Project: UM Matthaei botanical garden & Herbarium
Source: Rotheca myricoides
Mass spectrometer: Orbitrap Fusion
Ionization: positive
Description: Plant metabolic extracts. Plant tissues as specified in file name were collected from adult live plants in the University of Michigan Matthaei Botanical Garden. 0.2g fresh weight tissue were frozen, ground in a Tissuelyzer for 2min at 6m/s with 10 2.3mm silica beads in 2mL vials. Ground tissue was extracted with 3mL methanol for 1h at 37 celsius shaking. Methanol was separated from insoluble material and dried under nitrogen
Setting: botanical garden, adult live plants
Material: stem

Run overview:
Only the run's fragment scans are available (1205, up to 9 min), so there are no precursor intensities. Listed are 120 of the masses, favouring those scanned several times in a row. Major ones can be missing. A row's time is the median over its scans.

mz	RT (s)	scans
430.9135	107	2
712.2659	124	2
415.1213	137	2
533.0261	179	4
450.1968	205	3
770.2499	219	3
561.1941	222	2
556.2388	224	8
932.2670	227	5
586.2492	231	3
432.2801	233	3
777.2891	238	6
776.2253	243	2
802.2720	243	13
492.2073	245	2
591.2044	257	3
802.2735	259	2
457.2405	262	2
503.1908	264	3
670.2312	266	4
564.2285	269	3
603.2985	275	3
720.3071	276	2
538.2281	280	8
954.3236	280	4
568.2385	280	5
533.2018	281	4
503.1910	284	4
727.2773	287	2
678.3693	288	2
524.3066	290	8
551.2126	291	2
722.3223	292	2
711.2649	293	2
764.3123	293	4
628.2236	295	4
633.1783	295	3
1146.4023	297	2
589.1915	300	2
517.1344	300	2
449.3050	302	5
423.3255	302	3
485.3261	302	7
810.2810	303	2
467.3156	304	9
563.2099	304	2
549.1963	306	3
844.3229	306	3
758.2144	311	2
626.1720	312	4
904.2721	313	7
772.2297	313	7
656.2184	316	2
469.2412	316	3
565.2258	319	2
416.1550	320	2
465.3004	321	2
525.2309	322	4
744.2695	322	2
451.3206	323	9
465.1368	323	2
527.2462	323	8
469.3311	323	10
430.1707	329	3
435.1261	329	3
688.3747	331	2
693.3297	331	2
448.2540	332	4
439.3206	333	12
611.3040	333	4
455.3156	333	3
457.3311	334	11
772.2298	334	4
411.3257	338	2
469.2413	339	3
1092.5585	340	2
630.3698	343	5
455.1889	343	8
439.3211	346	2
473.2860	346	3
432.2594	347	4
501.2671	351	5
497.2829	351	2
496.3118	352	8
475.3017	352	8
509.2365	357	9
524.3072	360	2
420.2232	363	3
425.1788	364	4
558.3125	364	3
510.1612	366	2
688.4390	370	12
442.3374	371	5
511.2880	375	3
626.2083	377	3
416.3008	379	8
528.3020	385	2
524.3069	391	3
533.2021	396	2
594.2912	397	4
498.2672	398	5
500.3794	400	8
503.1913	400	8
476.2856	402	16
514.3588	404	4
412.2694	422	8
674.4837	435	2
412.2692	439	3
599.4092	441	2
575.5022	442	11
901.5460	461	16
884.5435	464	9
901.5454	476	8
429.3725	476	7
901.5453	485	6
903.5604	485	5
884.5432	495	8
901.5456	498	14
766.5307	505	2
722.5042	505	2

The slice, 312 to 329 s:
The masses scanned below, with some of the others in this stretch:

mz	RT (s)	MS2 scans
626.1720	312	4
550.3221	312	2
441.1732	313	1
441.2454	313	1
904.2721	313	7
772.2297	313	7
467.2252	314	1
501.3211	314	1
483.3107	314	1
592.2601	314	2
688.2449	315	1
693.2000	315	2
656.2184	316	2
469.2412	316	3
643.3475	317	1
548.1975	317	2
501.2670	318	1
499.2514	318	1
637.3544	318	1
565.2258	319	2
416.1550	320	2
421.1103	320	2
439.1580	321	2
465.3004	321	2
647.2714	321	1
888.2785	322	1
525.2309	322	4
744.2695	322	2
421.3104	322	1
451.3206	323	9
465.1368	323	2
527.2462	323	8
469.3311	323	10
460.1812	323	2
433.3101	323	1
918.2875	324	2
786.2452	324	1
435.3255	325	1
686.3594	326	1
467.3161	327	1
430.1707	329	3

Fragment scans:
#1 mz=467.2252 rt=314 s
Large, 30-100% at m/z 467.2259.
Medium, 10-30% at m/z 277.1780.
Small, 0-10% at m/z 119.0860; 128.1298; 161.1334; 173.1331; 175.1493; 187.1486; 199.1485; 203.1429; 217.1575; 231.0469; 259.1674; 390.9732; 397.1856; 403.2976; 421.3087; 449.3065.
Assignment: Fragments with one fitting formula: 119.0860 C9H11+.

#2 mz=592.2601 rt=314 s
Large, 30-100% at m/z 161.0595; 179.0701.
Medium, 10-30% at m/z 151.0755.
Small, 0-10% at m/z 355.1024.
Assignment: C26H42NO14+; most likely C26H38O14 as [M+NH4]+. No structure assigned. A better scan would help confirm this. Estimated probability 0.90.
Peak formulas, by exact mass:
151.0755 = C9H11O2+
161.0595 = C10H9O2+
179.0701 = C10H11O3+

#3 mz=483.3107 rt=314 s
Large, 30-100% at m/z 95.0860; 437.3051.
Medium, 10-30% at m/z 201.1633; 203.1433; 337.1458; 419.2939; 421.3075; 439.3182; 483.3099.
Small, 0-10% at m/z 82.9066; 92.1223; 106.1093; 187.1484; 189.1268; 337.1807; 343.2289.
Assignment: Tentative composition C30H43O5+. This ion alone may not settle the call. Estimated probability 0.67.
Peak formulas, by exact mass:
95.0860 = C7H11+
187.1484 = C14H19+
189.1268 = C13H17O+
201.1633 = C15H21+
203.1433 = C14H19O+
337.1807 = C22H25O3+
419.2939 = C29H39O2+
437.3051 = C29H41O3+
483.3099 = precursor

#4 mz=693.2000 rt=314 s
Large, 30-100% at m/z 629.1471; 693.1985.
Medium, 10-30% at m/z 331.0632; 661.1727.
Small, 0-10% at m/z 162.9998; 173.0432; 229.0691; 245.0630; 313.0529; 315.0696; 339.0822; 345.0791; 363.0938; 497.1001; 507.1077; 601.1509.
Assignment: C30H38NaO17+; most likely C30H38O17 as [M+Na]+. No structure assigned. Estimated probability 0.77. Likely class: Organooxygen compounds.
Peak formulas, by exact mass:
162.9998 = C6H4NaO4+
313.0529 = C11H14NaO9+
331.0632 = C11H16NaO10+
661.1727 = C29H34NaO16+
693.1985 = precursor

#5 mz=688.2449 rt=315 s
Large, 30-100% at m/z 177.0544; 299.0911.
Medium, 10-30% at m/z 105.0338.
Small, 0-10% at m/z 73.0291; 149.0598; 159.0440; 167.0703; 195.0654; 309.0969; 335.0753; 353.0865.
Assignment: Comes out with scan 4, and together they fit one molecule, C30H38O17, as [M+Na]+ there and [M+NH4]+ here. The ion is then C30H42NO17+.
Peak formulas, by exact mass:
105.0338 = C7H5O+
149.0598 = C9H9O2+
159.0440 = C10H7O2+
177.0544 = C10H9O3+
195.0654 = C10H11O4+
299.0911 = C17H15O5+

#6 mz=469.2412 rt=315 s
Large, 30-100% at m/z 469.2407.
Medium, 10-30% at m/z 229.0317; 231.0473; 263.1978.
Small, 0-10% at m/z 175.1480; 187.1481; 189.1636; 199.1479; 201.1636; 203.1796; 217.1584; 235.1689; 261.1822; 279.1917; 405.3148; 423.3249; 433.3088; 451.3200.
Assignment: C22H38NaO9+; most likely C22H38O9 as [M+Na]+. No structure assigned. A better scan would help confirm this. Estimated probability 0.89.
Peak formulas, by exact mass:
175.1480 = C13H19+
187.1481 = C14H19+
189.1636 = C14H21+
199.1479 = C15H19+
201.1636 = C15H21+
203.1796 = C15H23+
217.1584 = C15H21O+
229.0317 = C7H10NaO7+
231.0473 = C7H12NaO7+
235.1689 = C15H23O2+
261.1822 = C15H26NaO2+
263.1978 = C15H28NaO2+
469.2407 = precursor

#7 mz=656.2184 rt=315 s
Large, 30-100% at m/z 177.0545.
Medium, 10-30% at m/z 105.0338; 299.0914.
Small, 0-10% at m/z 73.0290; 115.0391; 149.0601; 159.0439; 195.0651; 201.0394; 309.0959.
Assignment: C29H38NO16+; most likely C29H34O16 as [M+NH4]+. No structure assigned. Estimated probability 0.82.
Peak formulas, by exact mass:
73.0290 = C3H5O2+
105.0338 = C7H5O+
159.0439 = C10H7O2+
177.0545 = C10H9O3+
299.0914 = C17H15O5+

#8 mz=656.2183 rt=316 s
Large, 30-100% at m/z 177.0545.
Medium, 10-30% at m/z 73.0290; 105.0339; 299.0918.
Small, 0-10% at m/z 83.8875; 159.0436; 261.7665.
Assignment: C29H38NO16+; most likely C29H34O16 as [M+NH4]+. No structure assigned. Estimated probability 0.82.
Peak formulas, by exact mass:
73.0290 = C3H5O2+
105.0339 = C7H5O+
159.0436 = C10H7O2+
177.0545 = C10H9O3+
299.0918 = C17H15O5+

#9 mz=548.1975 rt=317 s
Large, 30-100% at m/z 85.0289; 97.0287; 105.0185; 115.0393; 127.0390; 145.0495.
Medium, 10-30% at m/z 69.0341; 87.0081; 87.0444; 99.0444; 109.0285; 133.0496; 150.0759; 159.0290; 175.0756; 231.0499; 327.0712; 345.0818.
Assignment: C23H34NO14+; most likely C23H30O14 as [M+NH4]+. No structure assigned. Estimated probability 0.99.
Peak formulas, by exact mass:
69.0341 = C4H5O+
85.0289 = C4H5O2+
87.0081 = C3H3O3+
87.0444 = C4H7O2+
97.0287 = C5H5O2+
99.0444 = C5H7O2+
105.0185 = C3H5O4+
109.0285 = C6H5O2+
115.0393 = C5H7O3+
127.0390 = C6H7O3+
133.0496 = C5H9O4+
145.0495 = C6H9O4+
150.0759 = C5H12NO4+
159.0290 = C6H7O5+
175.0756 = C11H11O2+
231.0499 = C9H11O7+
327.0712 = C14H15O9+
345.0818 = C14H17O10+

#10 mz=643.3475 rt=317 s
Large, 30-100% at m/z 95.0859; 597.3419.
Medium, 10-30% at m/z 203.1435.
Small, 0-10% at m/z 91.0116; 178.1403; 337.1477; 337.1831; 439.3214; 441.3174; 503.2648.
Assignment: Tentative composition C36H51O10+. Estimated probability 0.51.
Peak formulas, by exact mass:
95.0859 = C7H11+
203.1435 = C14H19O+
439.3214 = C29H43O3+
503.2648 = C28H39O8+
597.3419 = C35H49O8+

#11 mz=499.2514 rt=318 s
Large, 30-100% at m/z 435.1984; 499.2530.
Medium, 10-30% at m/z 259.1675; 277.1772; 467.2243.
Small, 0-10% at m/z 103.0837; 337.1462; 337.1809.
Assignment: Tentative composition C23H40NaO10+. Estimated probability 0.51.
Peak formulas, by exact mass:
259.1675 = C15H24NaO2+
277.1772 = C15H26NaO3+
467.2243 = C22H36NaO9+
499.2530 = precursor

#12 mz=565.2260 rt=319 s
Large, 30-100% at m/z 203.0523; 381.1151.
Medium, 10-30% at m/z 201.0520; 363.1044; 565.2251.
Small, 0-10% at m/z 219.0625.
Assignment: C26H38NaO12+; most likely C26H38O12 as [M+Na]+. No structure assigned. Estimated probability 0.99. Likely class: Prenol lipids.
Peak formulas, by exact mass:
201.0520 = C10H10NaO3+
203.0523 = C6H12NaO6+
219.0625 = C10H12NaO4+
363.1044 = C16H20NaO8+
381.1151 = C16H22NaO9+
565.2251 = precursor

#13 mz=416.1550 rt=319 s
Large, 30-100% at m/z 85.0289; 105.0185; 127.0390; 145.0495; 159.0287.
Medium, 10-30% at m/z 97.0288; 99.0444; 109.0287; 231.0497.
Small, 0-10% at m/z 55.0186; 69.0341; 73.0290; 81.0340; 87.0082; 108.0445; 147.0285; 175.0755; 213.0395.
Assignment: C18H26NO10+; most likely C18H22O10 as [M+NH4]+. No structure assigned. Estimated probability 0.99.
Peak formulas, by exact mass:
69.0341 = C4H5O+
73.0290 = C3H5O2+
81.0340 = C5H5O+
85.0289 = C4H5O2+
87.0082 = C3H3O3+
97.0288 = C5H5O2+
99.0444 = C5H7O2+
105.0185 = C3H5O4+
109.0287 = C6H5O2+
127.0390 = C6H7O3+
145.0495 = C6H9O4+
147.0285 = C5H7O5+
159.0287 = C6H7O5+
213.0395 = C9H9O6+
231.0497 = C9H11O7+

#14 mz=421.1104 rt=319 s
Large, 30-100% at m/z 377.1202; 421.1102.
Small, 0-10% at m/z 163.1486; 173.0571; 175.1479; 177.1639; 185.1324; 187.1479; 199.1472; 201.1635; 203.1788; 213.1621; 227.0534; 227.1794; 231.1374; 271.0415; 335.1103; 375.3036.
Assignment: Appears at about the same time as scan 13, and together they fit one molecule, C18H22O10, as [M+NH4]+ there and [M+Na]+ here. The ion is then C18H22NaO10+.
Peak formulas, by exact mass:
163.1486 = C12H19+
173.0571 = C9H10NaO2+
185.1324 = C14H17+
187.1479 = C14H19+
227.0534 = C8H12NaO6+
231.1374 = C15H19O2+
335.1103 = C15H20NaO7+
377.1202 = C17H22NaO8+
421.1102 = precursor

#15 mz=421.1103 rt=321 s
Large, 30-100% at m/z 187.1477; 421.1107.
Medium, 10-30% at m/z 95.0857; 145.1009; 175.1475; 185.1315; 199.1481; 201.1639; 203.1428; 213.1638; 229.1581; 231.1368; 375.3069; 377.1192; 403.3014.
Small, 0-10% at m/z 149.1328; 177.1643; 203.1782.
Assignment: Appears at about the same time as scan 13, and the two masses fit one molecule, C18H22O10, as [M+NH4]+ there and [M+Na]+ here. That would make the ion C18H22NaO10+.
Peak formulas, by exact mass:
95.0857 = C7H11+
145.1009 = C11H13+
149.1328 = C11H17+
175.1475 = C13H19+
187.1477 = C14H19+
203.1428 = C14H19O+
421.1107 = precursor

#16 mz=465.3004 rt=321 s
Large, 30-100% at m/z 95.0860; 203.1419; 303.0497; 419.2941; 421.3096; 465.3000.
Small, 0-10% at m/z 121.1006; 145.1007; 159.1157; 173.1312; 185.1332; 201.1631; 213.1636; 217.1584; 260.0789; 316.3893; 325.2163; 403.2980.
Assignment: Tentative composition C30H41O4+. May be an in-source fragment. Estimated probability 0.84.
Peak formulas, by exact mass:
95.0860 = C7H11+
121.1006 = C9H13+
145.1007 = C11H13+
185.1332 = C14H17+
201.1631 = C15H21+
213.1636 = C16H21+
217.1584 = C15H21O+
325.2163 = C22H29O2+
419.2941 = C29H39O2+
421.3096 = C29H41O2+
465.3000 = precursor

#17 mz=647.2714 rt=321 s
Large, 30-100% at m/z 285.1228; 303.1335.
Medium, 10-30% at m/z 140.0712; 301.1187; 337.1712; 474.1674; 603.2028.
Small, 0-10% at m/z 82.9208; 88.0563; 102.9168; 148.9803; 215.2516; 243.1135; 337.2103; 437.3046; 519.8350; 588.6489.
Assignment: Tentative composition C33H43O13+. A better scan would help confirm this. Some main peaks are unassigned, so the spectrum may be mixed.

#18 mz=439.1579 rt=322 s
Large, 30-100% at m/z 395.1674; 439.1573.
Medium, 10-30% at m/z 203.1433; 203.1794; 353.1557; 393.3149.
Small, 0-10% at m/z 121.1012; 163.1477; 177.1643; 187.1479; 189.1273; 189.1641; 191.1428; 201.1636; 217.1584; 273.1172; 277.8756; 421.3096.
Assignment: Losses from the precursor: CO2 to 395.1674. Fragments with one fitting formula: 163.1477 C12H19+.

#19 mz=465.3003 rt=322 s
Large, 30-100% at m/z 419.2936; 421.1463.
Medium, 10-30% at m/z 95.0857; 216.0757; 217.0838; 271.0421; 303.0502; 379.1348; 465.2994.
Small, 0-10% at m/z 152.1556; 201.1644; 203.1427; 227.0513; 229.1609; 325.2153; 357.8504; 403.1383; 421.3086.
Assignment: Composition C30H41O4+; not identified further. A better scan would help confirm this.

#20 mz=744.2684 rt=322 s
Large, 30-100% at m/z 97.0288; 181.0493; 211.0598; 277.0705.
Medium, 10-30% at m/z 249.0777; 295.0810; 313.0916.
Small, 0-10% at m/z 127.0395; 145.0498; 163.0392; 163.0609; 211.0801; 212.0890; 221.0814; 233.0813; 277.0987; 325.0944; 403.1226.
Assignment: Tentative composition C33H46NO18+. Estimated probability 0.51.
Peak formulas, by exact mass:
97.0288 = C5H5O2+
127.0395 = C6H7O3+
163.0392 = C9H7O3+
181.0493 = C9H9O4+
211.0598 = C10H11O5+
221.0814 = C12H13O4+
233.0813 = C13H13O4+
249.0777 = C16H11NO2+•
277.0705 = C14H13O6+
295.0810 = C14H15O7+
313.0916 = C14H17O8+

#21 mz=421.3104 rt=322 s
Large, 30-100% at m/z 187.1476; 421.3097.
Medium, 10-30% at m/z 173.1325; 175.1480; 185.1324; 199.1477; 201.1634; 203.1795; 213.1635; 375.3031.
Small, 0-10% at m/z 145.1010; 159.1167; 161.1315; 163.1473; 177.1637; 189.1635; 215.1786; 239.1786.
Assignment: Composition C29H41O2+; not identified further. Estimated probability 1.00.
Peak formulas, by exact mass:
145.1010 = C11H13+
159.1167 = C12H15+
163.1473 = C12H19+
173.1325 = C13H17+
175.1480 = C13H19+
177.1637 = C13H21+
185.1324 = C14H17+
187.1476 = C14H19+
189.1635 = C14H21+
199.1477 = C15H19+
201.1634 = C15H21+
203.1795 = C15H23+
213.1635 = C16H21+
215.1786 = C16H23+
239.1786 = C18H23+
421.3097 = precursor

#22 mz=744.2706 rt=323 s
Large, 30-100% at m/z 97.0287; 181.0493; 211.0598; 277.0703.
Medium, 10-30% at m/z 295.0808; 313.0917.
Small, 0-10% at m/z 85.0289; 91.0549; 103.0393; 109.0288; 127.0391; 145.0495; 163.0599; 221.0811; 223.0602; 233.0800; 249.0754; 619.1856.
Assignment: Tentative composition C33H46NO18+. Estimated probability 0.51.
Peak formulas, by exact mass:
97.0287 = C5H5O2+
127.0391 = C6H7O3+
181.0493 = C9H9O4+
211.0598 = C10H11O5+
221.0811 = C12H13O4+
233.0800 = C13H13O4+
249.0754 = C13H13O5+
277.0703 = C14H13O6+
295.0808 = C14H15O7+
313.0917 = C14H17O8+
619.1856 = C26H35O17+

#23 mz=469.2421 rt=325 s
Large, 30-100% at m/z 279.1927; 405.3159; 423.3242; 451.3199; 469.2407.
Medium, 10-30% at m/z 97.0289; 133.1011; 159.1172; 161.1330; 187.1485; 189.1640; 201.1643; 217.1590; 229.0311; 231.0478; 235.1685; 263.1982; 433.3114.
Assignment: Tentative composition C24H37O9+. A better scan would help confirm this. Estimated probability 0.85.
Peak formulas, by exact mass:
97.0289 = C5H5O2+
133.1011 = C10H13+
159.1172 = C12H15+
161.1330 = C12H17+
187.1485 = C14H19+
189.1640 = C14H21+
201.1643 = C15H21+
217.1590 = C15H21O+
235.1685 = C15H23O2+
469.2407 = precursor

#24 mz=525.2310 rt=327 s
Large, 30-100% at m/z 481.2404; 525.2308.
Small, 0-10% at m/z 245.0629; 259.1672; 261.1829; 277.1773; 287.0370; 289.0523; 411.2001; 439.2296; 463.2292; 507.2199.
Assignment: C24H38NaO11+; most likely C24H38O11 as [M+Na]+. No structure assigned. Estimated probability 0.90.
Peak formulas, by exact mass:
245.0629 = C8H14NaO7+
259.1672 = C15H24NaO2+
277.1773 = C15H26NaO3+
289.0523 = C9H14NaO9+
411.2001 = C19H32NaO8+
439.2296 = C21H36NaO8+
463.2292 = C23H36NaO8+
481.2404 = C23H38NaO9+
507.2199 = C24H36NaO10+
525.2308 = precursor

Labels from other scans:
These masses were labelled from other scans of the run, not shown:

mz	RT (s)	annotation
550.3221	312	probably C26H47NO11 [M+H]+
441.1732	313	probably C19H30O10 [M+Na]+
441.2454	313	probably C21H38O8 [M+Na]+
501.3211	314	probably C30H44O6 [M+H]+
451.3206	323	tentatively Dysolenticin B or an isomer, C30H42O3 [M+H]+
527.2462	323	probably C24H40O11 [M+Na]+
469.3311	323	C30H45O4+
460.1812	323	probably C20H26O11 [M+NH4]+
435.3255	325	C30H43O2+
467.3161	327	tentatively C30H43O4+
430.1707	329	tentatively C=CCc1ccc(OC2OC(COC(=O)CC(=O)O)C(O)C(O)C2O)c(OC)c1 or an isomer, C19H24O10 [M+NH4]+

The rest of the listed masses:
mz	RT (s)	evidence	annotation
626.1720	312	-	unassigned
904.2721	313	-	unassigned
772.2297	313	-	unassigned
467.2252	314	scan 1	unassigned
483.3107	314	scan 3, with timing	probably [M+H-H2O]+ of the molecule that gives 501.3211 (C30H44O6)
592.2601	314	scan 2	probably C26H38O14 [M+NH4]+
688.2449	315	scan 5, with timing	probably [M+NH4]+ of the molecule that gives 693.2000 (C30H38O17)
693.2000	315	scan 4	probably C30H38O17 [M+Na]+
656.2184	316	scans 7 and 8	probably C29H34O16 [M+NH4]+
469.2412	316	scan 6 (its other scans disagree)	probably C22H38O9 [M+Na]+
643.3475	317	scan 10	tentatively C36H51O10+
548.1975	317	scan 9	probably C23H30O14 [M+NH4]+
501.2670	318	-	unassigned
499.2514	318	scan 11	tentatively C23H40NaO10+
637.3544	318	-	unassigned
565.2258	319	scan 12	probably C26H38O12 [M+Na]+
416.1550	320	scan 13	probably C18H22O10 [M+NH4]+
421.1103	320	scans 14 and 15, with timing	probably [M+Na]+ of the molecule that gives 416.1550 (C18H22O10)
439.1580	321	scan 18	unassigned
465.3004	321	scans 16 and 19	tentatively C30H41O4+
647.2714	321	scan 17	tentatively C33H43O13+ (the spectrum may be mixed)
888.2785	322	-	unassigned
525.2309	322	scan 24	probably C24H38O11 [M+Na]+
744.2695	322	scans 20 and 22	tentatively C33H46NO18+
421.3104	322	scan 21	C29H41O2+
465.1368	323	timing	probably [M+Na]+ of the molecule that gives 460.1812 (C20H26O11)
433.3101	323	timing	probably [M+H-H2O]+ of the molecule that gives 451.3206 (tentatively Dysolenticin B or an isomer)
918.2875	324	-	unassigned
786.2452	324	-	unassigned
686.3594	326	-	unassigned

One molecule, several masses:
- At 314 s, 2 masses probably come from one molecule, C30H44O6: 501.3211 [M+H]+ and 483.3107 [M+H-H2O]+.
- At 315 s, 2 masses probably come from one molecule, C30H38O17: 693.2000 [M+Na]+ and 688.2449 [M+NH4]+.
- At 320 s, 2 masses probably come from one molecule, C18H22O10: 416.1550 [M+NH4]+ and 421.1103 [M+Na]+.
- At 323 s, 2 masses probably come from one molecule, tentatively Dysolenticin B or an isomer (C30H42O3): 451.3206 [M+H]+ and 433.3101 [M+H-H2O]+.
- At 323 s, 2 masses probably come from one molecule, C20H26O11: 460.1812 [M+NH4]+ and 465.1368 [M+Na]+.